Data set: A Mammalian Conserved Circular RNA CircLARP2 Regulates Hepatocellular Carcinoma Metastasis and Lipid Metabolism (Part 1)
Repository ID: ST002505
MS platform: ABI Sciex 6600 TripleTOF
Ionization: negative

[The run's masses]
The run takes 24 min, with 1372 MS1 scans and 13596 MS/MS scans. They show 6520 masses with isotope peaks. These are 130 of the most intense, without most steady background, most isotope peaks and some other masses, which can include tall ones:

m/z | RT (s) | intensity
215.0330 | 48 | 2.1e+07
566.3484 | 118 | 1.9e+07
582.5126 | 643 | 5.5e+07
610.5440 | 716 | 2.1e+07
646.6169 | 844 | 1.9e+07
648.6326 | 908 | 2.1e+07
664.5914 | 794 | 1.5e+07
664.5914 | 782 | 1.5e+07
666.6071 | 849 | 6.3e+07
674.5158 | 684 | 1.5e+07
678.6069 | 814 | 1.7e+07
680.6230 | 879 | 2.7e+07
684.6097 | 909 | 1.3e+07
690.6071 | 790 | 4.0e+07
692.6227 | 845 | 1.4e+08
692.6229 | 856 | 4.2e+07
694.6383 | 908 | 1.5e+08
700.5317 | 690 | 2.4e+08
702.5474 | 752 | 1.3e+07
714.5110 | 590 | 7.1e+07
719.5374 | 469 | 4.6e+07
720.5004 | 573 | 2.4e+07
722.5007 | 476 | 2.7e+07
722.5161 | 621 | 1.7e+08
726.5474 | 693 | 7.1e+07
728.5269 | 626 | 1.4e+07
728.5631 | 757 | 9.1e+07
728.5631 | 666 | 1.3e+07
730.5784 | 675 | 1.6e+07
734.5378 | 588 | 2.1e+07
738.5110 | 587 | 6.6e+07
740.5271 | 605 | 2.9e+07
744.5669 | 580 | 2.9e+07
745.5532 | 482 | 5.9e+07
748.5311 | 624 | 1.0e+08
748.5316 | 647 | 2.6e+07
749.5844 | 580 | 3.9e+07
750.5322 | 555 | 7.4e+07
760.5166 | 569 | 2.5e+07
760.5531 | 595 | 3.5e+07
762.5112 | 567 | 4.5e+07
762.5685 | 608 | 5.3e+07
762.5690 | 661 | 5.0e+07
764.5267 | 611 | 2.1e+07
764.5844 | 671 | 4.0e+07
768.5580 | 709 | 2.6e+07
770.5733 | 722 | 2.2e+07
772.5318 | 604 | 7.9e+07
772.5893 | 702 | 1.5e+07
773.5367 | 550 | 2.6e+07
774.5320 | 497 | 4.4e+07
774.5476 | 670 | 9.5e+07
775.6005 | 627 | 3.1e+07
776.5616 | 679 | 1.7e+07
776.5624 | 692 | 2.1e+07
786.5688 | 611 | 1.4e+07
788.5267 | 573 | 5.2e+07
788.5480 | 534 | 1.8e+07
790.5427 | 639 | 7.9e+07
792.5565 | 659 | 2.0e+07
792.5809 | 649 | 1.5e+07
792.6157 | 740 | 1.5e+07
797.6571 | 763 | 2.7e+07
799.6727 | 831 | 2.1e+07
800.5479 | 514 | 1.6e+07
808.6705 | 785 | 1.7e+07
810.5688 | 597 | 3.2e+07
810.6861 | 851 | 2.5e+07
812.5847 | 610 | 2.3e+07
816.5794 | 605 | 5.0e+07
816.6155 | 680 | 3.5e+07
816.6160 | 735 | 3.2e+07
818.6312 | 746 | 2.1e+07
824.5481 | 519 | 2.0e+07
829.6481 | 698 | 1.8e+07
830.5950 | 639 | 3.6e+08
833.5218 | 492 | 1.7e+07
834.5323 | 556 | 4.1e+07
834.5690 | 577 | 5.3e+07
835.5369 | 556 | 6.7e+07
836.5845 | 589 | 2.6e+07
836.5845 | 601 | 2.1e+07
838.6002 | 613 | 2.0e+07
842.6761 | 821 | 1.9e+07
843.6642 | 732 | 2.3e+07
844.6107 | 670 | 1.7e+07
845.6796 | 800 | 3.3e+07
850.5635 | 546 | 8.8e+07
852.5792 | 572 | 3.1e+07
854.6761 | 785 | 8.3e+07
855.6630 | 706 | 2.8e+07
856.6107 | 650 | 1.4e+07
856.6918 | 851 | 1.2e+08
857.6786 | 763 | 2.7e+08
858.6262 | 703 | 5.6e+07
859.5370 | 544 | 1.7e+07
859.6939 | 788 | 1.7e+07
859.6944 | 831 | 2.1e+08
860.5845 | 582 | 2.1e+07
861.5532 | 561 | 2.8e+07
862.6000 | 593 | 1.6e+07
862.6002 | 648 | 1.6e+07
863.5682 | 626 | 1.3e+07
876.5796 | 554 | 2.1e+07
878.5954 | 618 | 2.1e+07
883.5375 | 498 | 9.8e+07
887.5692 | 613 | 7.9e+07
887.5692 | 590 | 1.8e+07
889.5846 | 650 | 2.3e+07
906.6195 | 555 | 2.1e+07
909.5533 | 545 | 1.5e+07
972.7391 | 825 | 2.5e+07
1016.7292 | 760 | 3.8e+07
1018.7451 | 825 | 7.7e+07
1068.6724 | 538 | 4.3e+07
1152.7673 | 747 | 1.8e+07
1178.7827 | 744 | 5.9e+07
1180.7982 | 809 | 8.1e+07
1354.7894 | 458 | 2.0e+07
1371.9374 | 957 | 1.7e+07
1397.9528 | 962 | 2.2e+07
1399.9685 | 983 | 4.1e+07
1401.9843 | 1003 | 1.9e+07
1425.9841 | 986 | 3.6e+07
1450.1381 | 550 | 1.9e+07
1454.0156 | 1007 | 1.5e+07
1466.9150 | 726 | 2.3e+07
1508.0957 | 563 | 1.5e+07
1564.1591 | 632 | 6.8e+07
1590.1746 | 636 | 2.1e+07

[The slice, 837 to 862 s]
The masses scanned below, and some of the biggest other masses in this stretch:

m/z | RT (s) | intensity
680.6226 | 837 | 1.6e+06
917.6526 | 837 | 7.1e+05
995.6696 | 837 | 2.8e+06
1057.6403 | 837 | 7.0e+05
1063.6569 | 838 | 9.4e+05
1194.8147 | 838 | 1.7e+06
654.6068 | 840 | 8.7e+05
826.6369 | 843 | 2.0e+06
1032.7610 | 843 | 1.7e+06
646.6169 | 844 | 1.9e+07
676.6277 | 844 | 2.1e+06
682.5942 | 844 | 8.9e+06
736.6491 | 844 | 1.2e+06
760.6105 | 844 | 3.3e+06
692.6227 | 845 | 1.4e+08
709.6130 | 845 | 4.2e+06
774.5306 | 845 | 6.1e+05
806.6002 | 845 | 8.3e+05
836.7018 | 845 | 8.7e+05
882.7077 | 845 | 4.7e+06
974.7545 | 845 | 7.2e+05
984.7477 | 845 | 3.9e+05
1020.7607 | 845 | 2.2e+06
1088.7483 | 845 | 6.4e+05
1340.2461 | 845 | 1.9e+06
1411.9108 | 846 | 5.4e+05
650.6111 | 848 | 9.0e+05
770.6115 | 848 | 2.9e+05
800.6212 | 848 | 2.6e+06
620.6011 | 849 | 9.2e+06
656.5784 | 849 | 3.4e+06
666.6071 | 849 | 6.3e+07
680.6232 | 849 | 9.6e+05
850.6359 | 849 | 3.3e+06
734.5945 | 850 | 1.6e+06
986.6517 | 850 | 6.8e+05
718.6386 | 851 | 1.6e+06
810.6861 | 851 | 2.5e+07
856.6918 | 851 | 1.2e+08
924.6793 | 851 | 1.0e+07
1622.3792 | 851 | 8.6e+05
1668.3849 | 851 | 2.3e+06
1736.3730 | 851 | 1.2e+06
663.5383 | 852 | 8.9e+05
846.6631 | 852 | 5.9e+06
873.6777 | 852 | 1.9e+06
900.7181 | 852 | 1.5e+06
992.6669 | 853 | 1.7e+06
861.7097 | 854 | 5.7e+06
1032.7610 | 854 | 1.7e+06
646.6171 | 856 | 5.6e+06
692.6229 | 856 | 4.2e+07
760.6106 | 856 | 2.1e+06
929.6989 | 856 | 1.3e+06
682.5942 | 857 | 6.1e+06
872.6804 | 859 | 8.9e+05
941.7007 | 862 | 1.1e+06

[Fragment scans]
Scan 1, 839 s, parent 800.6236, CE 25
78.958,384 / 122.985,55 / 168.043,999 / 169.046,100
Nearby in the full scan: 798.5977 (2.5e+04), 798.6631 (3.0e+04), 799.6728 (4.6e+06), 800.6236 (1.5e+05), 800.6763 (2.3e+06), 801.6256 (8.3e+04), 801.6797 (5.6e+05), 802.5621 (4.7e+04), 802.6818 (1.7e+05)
Tentative composition C45H87NO8P-. A better scan would help confirm this. The spectrum may be mixed.
Annotated peaks: m/z 168.043 C4H11NO4P-

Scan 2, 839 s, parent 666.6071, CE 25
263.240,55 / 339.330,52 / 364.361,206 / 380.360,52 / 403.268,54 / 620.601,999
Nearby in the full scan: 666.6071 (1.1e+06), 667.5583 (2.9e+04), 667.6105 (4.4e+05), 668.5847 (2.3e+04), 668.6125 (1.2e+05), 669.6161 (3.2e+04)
Ion formula C41H80NO5-; adduct and structure open.
Annotated peaks: m/z 620.601 C40H78NO3- loss of CH2O2 | m/z 263.240 C18H31O-

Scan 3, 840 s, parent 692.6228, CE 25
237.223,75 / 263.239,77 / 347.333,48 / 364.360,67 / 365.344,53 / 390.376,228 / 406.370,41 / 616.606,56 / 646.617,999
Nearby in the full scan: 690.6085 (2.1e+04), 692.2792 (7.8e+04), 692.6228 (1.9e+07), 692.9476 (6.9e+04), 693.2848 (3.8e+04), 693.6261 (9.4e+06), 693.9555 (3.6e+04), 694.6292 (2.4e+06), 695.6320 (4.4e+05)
Ion formula C43H82NO5-; adduct and structure open.
Annotated peaks: m/z 646.617 C42H80NO3- loss of CH2O2 | m/z 616.606 C41H78NO2- loss of C2H4O3 | m/z 406.370 C26H48NO2- | m/z 390.376 C26H48NO- | m/z 365.344 C24H45O2- | m/z 364.360 C24H46NO- | m/z 347.333 C24H43O- | m/z 263.239 C18H31O- | m/z 237.223 C16H29O-

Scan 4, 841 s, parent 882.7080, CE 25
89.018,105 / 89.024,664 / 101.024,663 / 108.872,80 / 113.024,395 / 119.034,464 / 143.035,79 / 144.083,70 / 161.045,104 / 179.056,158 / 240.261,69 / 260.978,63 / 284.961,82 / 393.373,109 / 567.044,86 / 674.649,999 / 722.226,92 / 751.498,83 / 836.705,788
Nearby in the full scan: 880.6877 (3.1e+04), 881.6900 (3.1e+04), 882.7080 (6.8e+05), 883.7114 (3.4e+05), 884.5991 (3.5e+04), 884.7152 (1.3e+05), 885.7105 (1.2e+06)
Ion formula C51H96NO10-; adduct and structure open.

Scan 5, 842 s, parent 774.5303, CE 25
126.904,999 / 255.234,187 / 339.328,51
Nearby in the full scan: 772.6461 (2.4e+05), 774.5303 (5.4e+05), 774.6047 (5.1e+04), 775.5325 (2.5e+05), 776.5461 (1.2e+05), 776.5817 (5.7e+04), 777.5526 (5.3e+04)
Tentative composition C41H77NO10P-. A better scan would help confirm this. Much of the strong signal is not assigned to this ion.

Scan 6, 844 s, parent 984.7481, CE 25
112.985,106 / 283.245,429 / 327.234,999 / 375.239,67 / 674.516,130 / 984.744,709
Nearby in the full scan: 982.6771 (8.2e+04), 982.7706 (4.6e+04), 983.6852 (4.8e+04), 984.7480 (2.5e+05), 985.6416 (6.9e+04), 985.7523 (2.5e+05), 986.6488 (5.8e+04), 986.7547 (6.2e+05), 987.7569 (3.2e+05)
Likely formula C59H104NO8P ([M-H]-, ion C59H103NO8P-).
Annotated peaks: m/z 984.744 C59H103NO8P- (precursor) | m/z 327.234 C22H31O2- | m/z 283.245 C21H31-

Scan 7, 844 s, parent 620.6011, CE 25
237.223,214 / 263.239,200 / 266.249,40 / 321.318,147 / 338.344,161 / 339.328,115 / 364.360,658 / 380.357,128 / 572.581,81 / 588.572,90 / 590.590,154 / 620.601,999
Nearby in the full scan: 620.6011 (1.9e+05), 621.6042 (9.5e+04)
Appears at about the same time as scan 2, and the two masses fit one molecule, C40H79NO3, as [M+HCOO]- there and [M-H]- here. [M-H]- of C40H79NO3. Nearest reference: Cer 40:1;O2; the fit is partial. Sum composition; the individual chains are not resolved.
Annotated peaks: m/z 620.601 C40H78NO3- (precursor) | m/z 590.590 C39H76NO2- loss of CH2O | m/z 572.581 C39H74NO- loss of CH4O2 | m/z 364.360 C24H46NO- | m/z 339.328 C22H43O2- | m/z 338.344 C22H44NO- | m/z 263.239 C18H31O- | m/z 237.223 C16H29O-

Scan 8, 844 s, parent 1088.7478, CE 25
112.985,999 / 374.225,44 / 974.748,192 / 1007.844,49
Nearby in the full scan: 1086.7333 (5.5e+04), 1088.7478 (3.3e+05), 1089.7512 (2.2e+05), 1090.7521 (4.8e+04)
Probably Hex2Cer 42:0;O2, C54H105NO13, as [M+CF3COO]-. This ion alone may not settle the call.
Annotated peaks: m/z 112.985 C2F3O2-

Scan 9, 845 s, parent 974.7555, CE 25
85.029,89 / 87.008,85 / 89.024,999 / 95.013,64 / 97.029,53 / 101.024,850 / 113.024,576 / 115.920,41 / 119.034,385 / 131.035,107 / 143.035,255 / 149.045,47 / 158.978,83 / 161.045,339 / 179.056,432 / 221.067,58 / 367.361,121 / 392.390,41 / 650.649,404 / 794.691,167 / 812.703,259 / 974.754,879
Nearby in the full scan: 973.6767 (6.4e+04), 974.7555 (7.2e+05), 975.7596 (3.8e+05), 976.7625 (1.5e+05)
Appears at about the same time as scan 8, and the two masses fit one molecule, C54H105NO13, as [M+CF3COO]- there and [M-H]- here. The ion is then C54H104NO13-.

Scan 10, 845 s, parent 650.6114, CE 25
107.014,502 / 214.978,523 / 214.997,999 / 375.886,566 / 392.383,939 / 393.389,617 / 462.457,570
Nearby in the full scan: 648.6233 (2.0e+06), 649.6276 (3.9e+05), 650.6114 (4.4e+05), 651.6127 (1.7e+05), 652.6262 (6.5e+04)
Tentative composition C41H80NO4-. A better scan would help confirm this.

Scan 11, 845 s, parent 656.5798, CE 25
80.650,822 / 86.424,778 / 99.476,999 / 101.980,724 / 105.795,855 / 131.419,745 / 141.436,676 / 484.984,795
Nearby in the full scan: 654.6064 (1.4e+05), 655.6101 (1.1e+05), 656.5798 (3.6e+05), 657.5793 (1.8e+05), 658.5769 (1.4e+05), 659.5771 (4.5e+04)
Comes out with scan 7, and together they fit one molecule, C40H79NO3, as [M-H]- there and [M+Cl]- here. So this ion is probably C40H79ClNO3-.

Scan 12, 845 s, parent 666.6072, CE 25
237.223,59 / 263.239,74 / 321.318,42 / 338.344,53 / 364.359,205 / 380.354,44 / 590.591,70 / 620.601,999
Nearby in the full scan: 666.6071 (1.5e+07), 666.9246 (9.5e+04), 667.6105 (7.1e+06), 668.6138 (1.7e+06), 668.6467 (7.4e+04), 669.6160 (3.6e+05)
Comes out with scan 7, and together they fit one molecule, C40H79NO3, as [M-H]- there and [M+HCOO]- here. The ion is then C41H80NO5-.
Annotated peaks: m/z 620.601 C40H78NO3- loss of CH2O2 | m/z 590.591 C39H76NO2- loss of C2H4O3 | m/z 380.354 C24H46NO2- | m/z 364.359 C24H46NO- | m/z 338.344 C22H44NO- | m/z 321.318 C22H41O- | m/z 263.239 C18H31O- | m/z 237.223 C16H29O-

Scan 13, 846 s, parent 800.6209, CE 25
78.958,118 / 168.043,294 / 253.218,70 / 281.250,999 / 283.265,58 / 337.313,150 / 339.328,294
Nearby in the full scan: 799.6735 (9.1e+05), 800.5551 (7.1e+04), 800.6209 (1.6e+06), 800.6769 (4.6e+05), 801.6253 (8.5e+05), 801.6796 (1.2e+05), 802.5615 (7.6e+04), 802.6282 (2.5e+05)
Level 3: PE 18:1_22:0 | C45H88NO8P | [M-H]-. Chain lengths come from the fragments; sn-positions and double-bond positions are open.
Annotated peaks: m/z 339.328 C22H43O2- | m/z 337.313 C22H41O2- | m/z 283.265 C18H35O2- | m/z 281.250 C18H33O2- | m/z 253.218 C16H29O2- | m/z 168.043 C4H11NO4P-

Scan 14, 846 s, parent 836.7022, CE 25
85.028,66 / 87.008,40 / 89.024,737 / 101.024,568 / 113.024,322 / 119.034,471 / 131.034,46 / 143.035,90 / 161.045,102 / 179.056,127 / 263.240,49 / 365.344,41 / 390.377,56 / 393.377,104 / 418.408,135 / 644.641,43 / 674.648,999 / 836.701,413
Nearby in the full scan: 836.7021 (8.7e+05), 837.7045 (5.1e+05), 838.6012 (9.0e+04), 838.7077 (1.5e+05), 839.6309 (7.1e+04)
Likely formula C50H95NO8 ([M-H]-, ion C50H94NO8-).

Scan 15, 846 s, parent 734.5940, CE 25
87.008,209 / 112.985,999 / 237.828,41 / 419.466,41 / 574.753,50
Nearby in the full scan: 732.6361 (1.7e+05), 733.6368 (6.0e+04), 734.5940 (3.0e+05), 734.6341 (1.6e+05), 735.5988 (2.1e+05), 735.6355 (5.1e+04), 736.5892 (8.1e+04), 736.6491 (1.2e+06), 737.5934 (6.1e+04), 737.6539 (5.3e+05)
Elutes with scan 7, and the two masses fit one molecule, C40H79NO3, as [M-H]- there and [M+CF3COO]- here. From this scan alone: Tentative composition C42H81NNaO7-. This ion alone may not settle the call.

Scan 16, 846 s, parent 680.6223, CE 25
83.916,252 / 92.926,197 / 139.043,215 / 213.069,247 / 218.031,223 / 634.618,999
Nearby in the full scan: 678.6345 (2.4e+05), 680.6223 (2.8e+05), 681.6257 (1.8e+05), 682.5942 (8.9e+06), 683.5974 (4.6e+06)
Tentative composition C42H82NO5-.

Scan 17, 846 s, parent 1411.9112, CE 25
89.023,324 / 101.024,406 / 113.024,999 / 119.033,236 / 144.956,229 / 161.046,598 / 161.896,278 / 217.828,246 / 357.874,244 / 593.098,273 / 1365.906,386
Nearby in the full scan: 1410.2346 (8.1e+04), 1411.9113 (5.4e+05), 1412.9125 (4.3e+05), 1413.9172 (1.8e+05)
Tentative composition C71H131N2O25-. A better scan would help confirm this.

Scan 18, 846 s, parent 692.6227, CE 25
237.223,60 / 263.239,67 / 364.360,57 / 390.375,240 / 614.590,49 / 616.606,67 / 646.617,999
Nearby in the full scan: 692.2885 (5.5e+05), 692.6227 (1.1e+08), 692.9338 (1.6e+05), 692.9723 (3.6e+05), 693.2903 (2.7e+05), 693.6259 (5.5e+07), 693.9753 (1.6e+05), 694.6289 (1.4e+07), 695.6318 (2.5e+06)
Ion formula C43H82NO5-; adduct and structure open.
Annotated peaks: m/z 646.617 C42H80NO3- loss of CH2O2 | m/z 616.606 C41H78NO2- loss of C2H4O3 | m/z 614.590 C41H76NO2- loss of C2H6O3 | m/z 390.375 C26H48NO- | m/z 364.360 C24H46NO- | m/z 263.239 C18H31O- | m/z 237.223 C16H29O-

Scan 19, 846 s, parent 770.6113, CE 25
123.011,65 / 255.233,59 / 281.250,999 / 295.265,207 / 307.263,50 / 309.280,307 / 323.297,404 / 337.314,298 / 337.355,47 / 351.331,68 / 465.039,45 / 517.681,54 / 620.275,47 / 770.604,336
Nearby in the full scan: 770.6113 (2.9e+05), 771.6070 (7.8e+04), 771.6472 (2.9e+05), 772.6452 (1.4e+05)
Tentative composition C44H85NO7P-. Class: Glycerophospholipids.
Annotated peaks: m/z 770.604 C44H85NO7P- (precursor) | m/z 323.297 C21H39O2- | m/z 309.280 C20H37O2- | m/z 295.265 C19H35O2- | m/z 281.250 C18H33O2-

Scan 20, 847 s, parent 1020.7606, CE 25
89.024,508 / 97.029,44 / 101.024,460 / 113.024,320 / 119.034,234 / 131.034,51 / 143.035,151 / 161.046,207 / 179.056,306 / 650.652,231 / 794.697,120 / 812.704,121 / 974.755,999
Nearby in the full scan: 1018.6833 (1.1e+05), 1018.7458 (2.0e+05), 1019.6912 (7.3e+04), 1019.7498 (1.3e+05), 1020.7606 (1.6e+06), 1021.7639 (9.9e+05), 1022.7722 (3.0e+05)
Comes out with scan 8, and together they fit one molecule, C54H105NO13, as [M+CF3COO]- there and [M+HCOO]- here. The ion is then C55H106NO15-.
Annotated peaks: m/z 974.755 C54H104NO13- loss of CH2O2 | m/z 179.056 C6H11O6- | m/z 161.046 C6H9O5- | m/z 143.035 C6H7O4- | m/z 113.024 C5H5O3-

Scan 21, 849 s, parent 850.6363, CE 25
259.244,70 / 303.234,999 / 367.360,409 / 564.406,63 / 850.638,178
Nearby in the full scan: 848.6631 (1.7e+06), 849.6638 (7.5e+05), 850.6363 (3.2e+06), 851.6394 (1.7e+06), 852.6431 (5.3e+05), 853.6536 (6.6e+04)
phosphatidylethanolamine; PE 20:4_24:0; C49H90NO8P; [M-H]-.
Annotated peaks: m/z 850.638 C49H89NO8P- (precursor) | m/z 564.406 C29H59NO7P- | m/z 367.360 C24H47O2- | m/z 303.234 C20H31O2- | m/z 259.244 C19H31-

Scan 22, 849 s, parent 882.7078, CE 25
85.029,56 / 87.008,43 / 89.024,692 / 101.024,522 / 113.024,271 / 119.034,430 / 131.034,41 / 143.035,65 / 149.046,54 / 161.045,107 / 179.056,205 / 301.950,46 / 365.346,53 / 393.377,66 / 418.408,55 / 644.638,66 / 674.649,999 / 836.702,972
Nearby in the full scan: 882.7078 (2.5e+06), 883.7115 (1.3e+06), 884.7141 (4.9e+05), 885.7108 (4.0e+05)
Elutes with scan 14, and together they fit one molecule, C50H95NO8, as [M-H]- there and [M+HCOO]- here. So this ion is probably C51H96NO10-.
Annotated peaks: m/z 836.702 C50H94NO8- loss of CH2O2 | m/z 674.649 C44H84NO3- | m/z 644.638 C43H82NO2- | m/z 418.408 C28H52NO- | m/z 179.056 C6H11O6- | m/z 161.045 C6H9O5- | m/z 149.046 C5H9O5- | m/z 143.035 C6H7O4- | m/z 131.034 C5H7O4- | m/z 119.034 C4H7O4- | m/z 87.008 C3H3O3-

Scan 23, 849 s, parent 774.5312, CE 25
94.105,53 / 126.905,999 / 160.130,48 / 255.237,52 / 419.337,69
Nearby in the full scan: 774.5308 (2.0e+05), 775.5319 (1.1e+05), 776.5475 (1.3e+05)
Tentative composition C41H77NO10P-. A better scan would help confirm this. Much of the strong signal is not assigned to this ion.

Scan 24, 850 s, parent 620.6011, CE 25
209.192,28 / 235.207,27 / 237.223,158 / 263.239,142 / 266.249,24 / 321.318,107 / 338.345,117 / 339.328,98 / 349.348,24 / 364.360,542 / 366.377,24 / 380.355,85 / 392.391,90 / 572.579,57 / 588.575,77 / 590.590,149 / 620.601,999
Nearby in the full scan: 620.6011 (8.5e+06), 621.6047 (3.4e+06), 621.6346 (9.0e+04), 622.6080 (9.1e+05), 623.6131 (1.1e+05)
Appears at about the same time as scan 2, and the two masses fit one molecule, C40H79NO3, as [M+HCOO]- there and [M-H]- here. Level 3: C40H79NO3 | [M-H]- | Cer 40:1;O2 or isomer.
Annotated peaks: m/z 620.601 C40H78NO3- (precursor) | m/z 590.590 C39H76NO2- loss of CH2O | m/z 588.575 C39H74NO2- loss of CH4O | m/z 572.579 C39H74NO- loss of CH4O2 | m/z 392.391 C26H50NO- | m/z 380.355 C24H46NO2- | m/z 364.360 C24H46NO- | m/z 349.348 C24H45O- | m/z 339.328 C22H43O2- | m/z 338.345 C22H44NO- | m/z 321.318 C22H41O- | m/z 263.239 C18H31O- | m/z 237.223 C16H29O- | m/z 235.207 C16H27O- | m/z 209.192 C14H25O-

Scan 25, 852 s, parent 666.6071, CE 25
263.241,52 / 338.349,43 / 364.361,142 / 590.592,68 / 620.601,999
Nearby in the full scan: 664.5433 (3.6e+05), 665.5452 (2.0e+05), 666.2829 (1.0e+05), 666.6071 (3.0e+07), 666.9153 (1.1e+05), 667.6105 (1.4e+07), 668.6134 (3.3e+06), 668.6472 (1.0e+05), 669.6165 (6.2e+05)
Elutes with scan 7, and the two masses fit one molecule, C40H79NO3, as [M-H]- there and [M+HCOO]- here. That would make the ion C41H80NO5-.
Annotated peaks: m/z 620.601 C40H78NO3- loss of CH2O2 | m/z 590.592 C39H76NO2- loss of C2H4O3 | m/z 364.361 C24H46NO-

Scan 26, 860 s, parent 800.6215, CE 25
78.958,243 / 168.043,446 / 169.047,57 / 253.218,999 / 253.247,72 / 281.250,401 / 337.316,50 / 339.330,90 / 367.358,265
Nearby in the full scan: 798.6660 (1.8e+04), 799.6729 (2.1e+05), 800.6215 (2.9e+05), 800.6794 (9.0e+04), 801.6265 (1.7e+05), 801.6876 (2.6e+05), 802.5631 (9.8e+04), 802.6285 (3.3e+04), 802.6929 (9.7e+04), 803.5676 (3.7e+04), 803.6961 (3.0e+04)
Likely formula C45H88NO8P ([M-H]-, ion C45H87NO8P-).
Annotated peaks: m/z 281.250 C18H33O2- | m/z 253.218 C16H29O2- | m/z 168.043 C4H11NO4P-

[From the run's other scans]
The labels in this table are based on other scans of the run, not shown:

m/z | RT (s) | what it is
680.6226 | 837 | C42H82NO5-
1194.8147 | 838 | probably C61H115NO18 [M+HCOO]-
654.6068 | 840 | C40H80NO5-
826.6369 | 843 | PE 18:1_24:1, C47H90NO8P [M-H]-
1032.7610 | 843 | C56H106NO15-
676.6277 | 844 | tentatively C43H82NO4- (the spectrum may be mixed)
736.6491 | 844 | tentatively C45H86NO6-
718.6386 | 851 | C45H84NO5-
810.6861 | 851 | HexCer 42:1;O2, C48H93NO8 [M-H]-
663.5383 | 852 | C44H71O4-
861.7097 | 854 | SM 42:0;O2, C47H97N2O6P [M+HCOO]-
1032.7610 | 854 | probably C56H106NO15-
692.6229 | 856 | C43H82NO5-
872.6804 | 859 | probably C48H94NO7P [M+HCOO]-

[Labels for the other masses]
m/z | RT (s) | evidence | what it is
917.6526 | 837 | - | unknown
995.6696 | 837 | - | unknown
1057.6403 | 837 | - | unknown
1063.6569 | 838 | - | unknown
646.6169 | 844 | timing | probably [M-H]- of the molecule that gives 692.6227 (C42H81NO3)
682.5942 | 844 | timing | probably [M+Cl]- of the molecule that gives 692.6227 (C42H81NO3)
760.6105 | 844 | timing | probably [M+HCOO+HCOONa]- of the molecule that gives 692.6227 (C42H81NO3)
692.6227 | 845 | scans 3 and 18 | C43H82NO5-, which with 646.6169, 682.5942, 709.6130 and 760.6105 fits [M+HCOO]- of C42H81NO3
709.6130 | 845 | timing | probably [M+NO3]- of the molecule that gives 692.6227 (C42H81NO3)
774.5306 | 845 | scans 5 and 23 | tentatively C41H77NO10P- (the spectrum may be mixed)
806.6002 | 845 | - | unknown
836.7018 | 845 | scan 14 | probably C50H95NO8 [M-H]-
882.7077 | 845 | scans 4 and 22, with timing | probably [M+HCOO]- of the molecule that gives 836.7018 (C50H95NO8)
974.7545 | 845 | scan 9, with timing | probably [M-H]- of the molecule that gives 1088.7483 (likely Hex2Cer 42:0;O2)
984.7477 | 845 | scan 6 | probably C59H104NO8P [M-H]-
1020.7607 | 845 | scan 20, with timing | probably [M+HCOO]- of the molecule that gives 1088.7483 (likely Hex2Cer 42:0;O2)
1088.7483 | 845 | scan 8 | likely Hex2Cer 42:0;O2, C54H105NO13 [M+CF3COO]-
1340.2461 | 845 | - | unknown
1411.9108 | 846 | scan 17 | tentatively C71H131N2O25-
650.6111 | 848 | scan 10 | tentatively C41H80NO4-
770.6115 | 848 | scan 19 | tentatively C44H85NO7P-
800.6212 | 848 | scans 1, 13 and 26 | PE 18:1_22:0, C45H88NO8P [M-H]-
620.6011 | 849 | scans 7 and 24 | tentatively Cer 40:1;O2 or an isomer, C40H79NO3 [M-H]-
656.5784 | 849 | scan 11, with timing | probably [M+Cl]- of the molecule that gives 620.6011 (tentatively Cer 40:1;O2 or an isomer)
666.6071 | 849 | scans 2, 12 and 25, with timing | probably [M+HCOO]- of the molecule that gives 620.6011 (tentatively Cer 40:1;O2 or an isomer)
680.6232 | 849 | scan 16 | tentatively C42H82NO5-
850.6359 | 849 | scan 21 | PE 20:4_24:0, C49H90NO8P [M-H]-
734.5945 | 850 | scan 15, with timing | tentatively C42H81NNaO7-, though it may just be [M+CF3COO]- of the molecule that gives 620.6011 (tentatively Cer 40:1;O2 or an isomer)
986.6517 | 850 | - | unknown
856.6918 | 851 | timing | probably [M+HCOO]- of the molecule that gives 810.6861 (HexCer 42:1;O2)
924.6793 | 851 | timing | probably [M+CF3COO]- of the molecule that gives 810.6861 (HexCer 42:1;O2)
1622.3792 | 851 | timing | probably [2M-H]- of the molecule that gives 810.6861 (HexCer 42:1;O2)
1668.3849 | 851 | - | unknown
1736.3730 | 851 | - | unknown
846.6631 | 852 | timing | probably [M+Cl]- of the molecule that gives 810.6861 (HexCer 42:1;O2)
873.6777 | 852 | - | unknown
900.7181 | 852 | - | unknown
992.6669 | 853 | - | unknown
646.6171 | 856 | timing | probably [M-H]- of the molecule that gives 692.6229 (C42H81NO3)
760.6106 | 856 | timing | probably [M+HCOO+HCOONa]- of the molecule that gives 692.6229 (C42H81NO3)
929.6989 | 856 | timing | probably [M+HCOO+HCOONa]- of the molecule that gives 861.7097 (SM 42:0;O2)
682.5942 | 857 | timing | probably [M+Cl]- of the molecule that gives 692.6229 (C42H81NO3)
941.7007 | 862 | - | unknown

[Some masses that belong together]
- At 845 s, 3 masses probably come from one molecule, likely Hex2Cer 42:0;O2 (C54H105NO13): 1088.7483 [M+CF3COO]-, 974.7545 [M-H]- and 1020.7607 [M+HCOO]-.
- At 845 s, 2 masses probably come from one molecule, C50H95NO8: 836.7018 [M-H]- and 882.7077 [M+HCOO]-.
- At 845 s, 5 masses probably come from one molecule, C42H81NO3: 692.6227 [M+HCOO]-, 646.6169 [M-H]-, 682.5942 [M+Cl]-, 709.6130 [M+NO3]- and 760.6105 [M+HCOO+HCOONa]-.
- At 849 s, 3 masses probably come from one molecule, tentatively Cer 40:1;O2 or an isomer (C40H79NO3): 620.6011 [M-H]-, 666.6071 [M+HCOO]- and 656.5784 [M+Cl]-.
- At 851 s, 5 masses probably come from one molecule, HexCer 42:1;O2 (C48H93NO8): 810.6861 [M-H]-, 856.6918 [M+HCOO]-, 846.6631 [M+Cl]-, 924.6793 [M+CF3COO]- and 1622.3792 [2M-H]-.
- At 854 s, 2 masses probably come from one molecule, SM 42:0;O2 (C47H97N2O6P): 861.7097 [M+HCOO]- and 929.6989 [M+HCOO+HCOONa]-.
- At 856 s, 4 masses probably come from one molecule, C42H81NO3: 692.6229 [M+HCOO]-, 646.6171 [M-H]-, 682.5942 [M+Cl]- and 760.6106 [M+HCOO+HCOONa]-.